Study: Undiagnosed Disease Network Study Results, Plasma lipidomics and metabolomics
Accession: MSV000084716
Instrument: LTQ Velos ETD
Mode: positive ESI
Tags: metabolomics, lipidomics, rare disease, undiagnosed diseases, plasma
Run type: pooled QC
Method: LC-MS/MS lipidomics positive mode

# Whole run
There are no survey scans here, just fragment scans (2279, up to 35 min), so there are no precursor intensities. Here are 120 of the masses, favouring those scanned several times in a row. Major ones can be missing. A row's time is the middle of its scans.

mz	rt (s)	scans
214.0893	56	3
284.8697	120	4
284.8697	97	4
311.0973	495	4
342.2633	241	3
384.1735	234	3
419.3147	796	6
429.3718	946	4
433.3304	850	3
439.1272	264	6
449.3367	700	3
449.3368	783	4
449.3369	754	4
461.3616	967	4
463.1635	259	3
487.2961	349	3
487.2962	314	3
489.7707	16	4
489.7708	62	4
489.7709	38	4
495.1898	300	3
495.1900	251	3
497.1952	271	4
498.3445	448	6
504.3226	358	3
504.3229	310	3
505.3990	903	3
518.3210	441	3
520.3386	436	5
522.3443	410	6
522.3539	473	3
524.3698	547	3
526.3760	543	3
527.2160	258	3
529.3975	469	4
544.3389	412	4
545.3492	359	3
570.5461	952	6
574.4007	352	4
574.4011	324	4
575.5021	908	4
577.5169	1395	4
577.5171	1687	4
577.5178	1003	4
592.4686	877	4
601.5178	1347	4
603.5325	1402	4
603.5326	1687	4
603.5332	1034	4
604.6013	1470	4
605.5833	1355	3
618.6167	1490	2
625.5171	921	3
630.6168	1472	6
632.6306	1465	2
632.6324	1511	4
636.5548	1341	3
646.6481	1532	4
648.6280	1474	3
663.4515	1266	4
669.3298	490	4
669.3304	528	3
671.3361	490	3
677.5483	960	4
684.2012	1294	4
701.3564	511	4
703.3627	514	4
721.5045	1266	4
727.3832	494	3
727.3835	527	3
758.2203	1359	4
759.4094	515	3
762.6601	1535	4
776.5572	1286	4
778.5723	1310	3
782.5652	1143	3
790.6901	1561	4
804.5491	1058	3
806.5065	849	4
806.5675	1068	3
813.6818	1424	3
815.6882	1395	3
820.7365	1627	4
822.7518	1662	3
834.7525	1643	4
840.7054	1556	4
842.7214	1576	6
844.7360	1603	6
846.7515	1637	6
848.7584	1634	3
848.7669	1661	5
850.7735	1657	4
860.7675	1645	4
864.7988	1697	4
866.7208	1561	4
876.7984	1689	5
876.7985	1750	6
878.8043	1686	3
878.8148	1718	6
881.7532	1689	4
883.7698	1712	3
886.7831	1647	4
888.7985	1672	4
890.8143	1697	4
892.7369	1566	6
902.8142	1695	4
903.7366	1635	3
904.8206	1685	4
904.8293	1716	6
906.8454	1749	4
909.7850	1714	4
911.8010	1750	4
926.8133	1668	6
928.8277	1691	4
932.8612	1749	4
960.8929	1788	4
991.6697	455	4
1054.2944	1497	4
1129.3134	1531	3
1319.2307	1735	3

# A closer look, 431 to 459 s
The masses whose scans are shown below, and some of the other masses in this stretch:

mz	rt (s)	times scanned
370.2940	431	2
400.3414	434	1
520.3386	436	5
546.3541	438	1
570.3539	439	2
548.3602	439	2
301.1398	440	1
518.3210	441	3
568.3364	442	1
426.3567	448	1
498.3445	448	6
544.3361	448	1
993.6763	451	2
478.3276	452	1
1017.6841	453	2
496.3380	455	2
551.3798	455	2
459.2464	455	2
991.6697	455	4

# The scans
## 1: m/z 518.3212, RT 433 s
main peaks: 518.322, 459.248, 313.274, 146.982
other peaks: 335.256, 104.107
A weak lead: LPC 16:0, C24H50NO7P, [M+Na]+.
Peak formulas, by exact mass: 146.982 = C2H5NaO4P+; 313.274 = C19H37O3+; 459.248 = C21H41NaO7P+ (loss of C3H9N); 518.322 = precursor

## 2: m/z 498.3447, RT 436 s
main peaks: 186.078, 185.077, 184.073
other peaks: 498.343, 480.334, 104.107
Ion formula C24H51NO7P+; adduct and structure open. The selected precursor is its M+2 isotope peak.

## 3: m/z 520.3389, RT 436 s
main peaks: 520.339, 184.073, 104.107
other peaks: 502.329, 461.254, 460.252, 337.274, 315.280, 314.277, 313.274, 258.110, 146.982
A weak lead: LPC 18:2, C26H50NO7P, [M+H]+.
Peak formulas, by exact mass: 104.107 = C5H14NO+; 184.073 = C5H15NO4P+; 502.329 = C26H49NO6P+ (loss of H2O); 520.339 = precursor

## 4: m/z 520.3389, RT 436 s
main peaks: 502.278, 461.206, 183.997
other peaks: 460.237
Ion formula C26H51NO7P+; adduct and structure open. This scan alone may not settle the call. Some main peaks are unassigned, so the spectrum may be mixed.

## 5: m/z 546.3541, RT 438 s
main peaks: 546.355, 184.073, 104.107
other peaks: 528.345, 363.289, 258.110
LPC 20:3, C28H52NO7P, [M+H]+; lysophosphatidylcholine by its class-specific fragments.
Peak formulas, by exact mass: 104.107 = C5H14NO+; 184.073 = C5H15NO4P+; 528.345 = C28H51NO6P+ (loss of H2O); 546.355 = precursor

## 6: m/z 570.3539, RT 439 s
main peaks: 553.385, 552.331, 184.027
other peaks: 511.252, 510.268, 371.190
Ion formula C30H53NO7P+; adduct and structure open. This scan alone may not settle the call. Some main peaks are unassigned, so the spectrum may be mixed.

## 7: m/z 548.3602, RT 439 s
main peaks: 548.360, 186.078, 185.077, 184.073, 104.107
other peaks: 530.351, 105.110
A weak lead: LPC 20:3, C28H52NO7P, [M+H]+. The selected precursor is its M+2 isotope peak.

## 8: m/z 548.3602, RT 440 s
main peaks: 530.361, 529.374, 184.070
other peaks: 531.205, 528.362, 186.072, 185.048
Ion formula C28H53NO7P+; adduct and structure open. The selected precursor is its M+2 isotope peak.

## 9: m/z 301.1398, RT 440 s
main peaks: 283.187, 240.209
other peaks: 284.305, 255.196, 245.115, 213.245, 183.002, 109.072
Ion formula C16H22NaO4+; adduct and structure open. Another ion of the same compound would help confirm this.

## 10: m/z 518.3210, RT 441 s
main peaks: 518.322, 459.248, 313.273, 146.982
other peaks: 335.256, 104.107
A weak lead: LPC 16:0, C24H50NO7P, [M+Na]+.
Peak formulas, by exact mass: 104.107 = C5H14NO+; 146.982 = C2H5NaO4P+; 313.273 = C19H37O3+; 459.248 = C21H41NaO7P+ (loss of C3H9N); 518.322 = precursor

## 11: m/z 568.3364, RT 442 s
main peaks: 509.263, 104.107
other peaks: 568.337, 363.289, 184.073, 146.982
Elutes with scan 5, and together they fit one molecule, C28H52NO7P, as [M+H]+ there and [M+Na]+ here. So this ion is probably C28H52NNaO7P+.
Peak formulas, by exact mass: 104.107 = C5H14NO+; 146.982 = C2H5NaO4P+; 509.263 = C25H43NaO7P+ (loss of C3H9N); 568.337 = precursor

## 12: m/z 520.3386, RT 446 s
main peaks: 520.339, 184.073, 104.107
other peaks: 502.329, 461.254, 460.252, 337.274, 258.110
[M+H]+ of LPC 18:2, C26H50NO7P (rule-based lipid annotation). The chain is known only by its carbons and double bonds.
Peak formulas, by exact mass: 104.107 = C5H14NO+; 184.073 = C5H15NO4P+; 502.329 = C26H49NO6P+ (loss of H2O); 520.339 = precursor

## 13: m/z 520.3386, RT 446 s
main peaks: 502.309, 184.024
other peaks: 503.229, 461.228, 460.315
Ion formula C26H51NO7P+; adduct and structure open. This scan alone may not settle the call.

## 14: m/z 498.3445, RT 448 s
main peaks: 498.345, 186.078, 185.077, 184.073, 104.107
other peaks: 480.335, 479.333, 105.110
Ion formula C24H51NO7P+; adduct and structure open. Class: Glycerophospholipids. The selected precursor is its M+2 isotope peak.

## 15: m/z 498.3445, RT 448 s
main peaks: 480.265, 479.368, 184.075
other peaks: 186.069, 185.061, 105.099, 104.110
Tentative composition C24H51NO7P+. The selected precursor is its M+2 isotope peak.

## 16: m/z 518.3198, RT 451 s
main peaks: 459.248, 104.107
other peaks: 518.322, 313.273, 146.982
Likely the lipid LPC 16:0 (C24H50NO7P, [M+Na]+).
Peak formulas, by exact mass: 104.107 = C5H14NO+; 146.982 = C2H5NaO4P+; 313.273 = C19H37O3+; 459.248 = C21H41NaO7P+ (loss of C3H9N); 518.322 = precursor

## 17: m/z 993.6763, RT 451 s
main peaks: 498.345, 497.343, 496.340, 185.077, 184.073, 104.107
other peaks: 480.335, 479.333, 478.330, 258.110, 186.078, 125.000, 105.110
Ion formula C48H101N2O14P2+; adduct and structure open. The selected precursor is its M+2 isotope peak.

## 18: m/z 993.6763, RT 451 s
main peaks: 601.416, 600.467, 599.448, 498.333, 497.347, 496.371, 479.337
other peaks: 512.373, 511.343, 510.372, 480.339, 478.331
Tentative composition C48H101N2O14P2+. The selected precursor is its M+2 isotope peak.

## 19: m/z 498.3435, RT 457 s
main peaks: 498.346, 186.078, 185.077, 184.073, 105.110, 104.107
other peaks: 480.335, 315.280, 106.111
Tentative composition C24H51NO7P+. The selected precursor is its M+2 isotope peak.

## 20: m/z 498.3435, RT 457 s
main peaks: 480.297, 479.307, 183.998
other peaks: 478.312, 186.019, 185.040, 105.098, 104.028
Tentative composition C27H48NO7+. This scan alone may not settle the call. Some main peaks are unassigned, so the spectrum may be mixed.

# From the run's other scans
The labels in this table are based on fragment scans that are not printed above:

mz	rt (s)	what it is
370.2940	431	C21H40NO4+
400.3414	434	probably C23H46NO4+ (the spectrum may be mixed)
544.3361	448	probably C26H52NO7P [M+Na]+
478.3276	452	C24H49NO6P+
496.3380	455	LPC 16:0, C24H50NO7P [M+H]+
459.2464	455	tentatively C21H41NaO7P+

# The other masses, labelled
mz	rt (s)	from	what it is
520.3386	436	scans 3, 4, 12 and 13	LPC 18:2, C26H50NO7P [M+H]+
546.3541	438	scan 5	LPC 20:3, C28H52NO7P [M+H]+
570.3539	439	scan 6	probably C30H53NO7P+ (the spectrum may be mixed)
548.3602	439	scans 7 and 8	perhaps an isotope peak of C28H53NO7P+
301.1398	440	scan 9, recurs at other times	probably C16H22NaO4+ (perhaps background, or a peak's tail)
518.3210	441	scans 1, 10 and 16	likely LPC 16:0, C24H50NO7P [M+Na]+
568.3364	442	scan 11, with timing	probably [M+Na]+ of the molecule that gives 546.3541 (LPC 20:3)
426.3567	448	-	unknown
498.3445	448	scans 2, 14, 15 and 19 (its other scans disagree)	perhaps an isotope peak of C24H51NO7P+
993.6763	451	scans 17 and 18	perhaps an isotope peak of C48H101N2O14P2+
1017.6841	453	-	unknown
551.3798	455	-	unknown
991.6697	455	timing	probably [2M+H]+ of the molecule that gives 496.3380 (LPC 16:0)

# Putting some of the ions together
- At 438 s, 2 masses probably come from one molecule, LPC 20:3 (C28H52NO7P): 546.3541 [M+H]+ and 568.3364 [M+Na]+.
- At 455 s, 2 masses probably come from one molecule, LPC 16:0 (C24H50NO7P): 496.3380 [M+H]+ and 991.6697 [2M+H]+.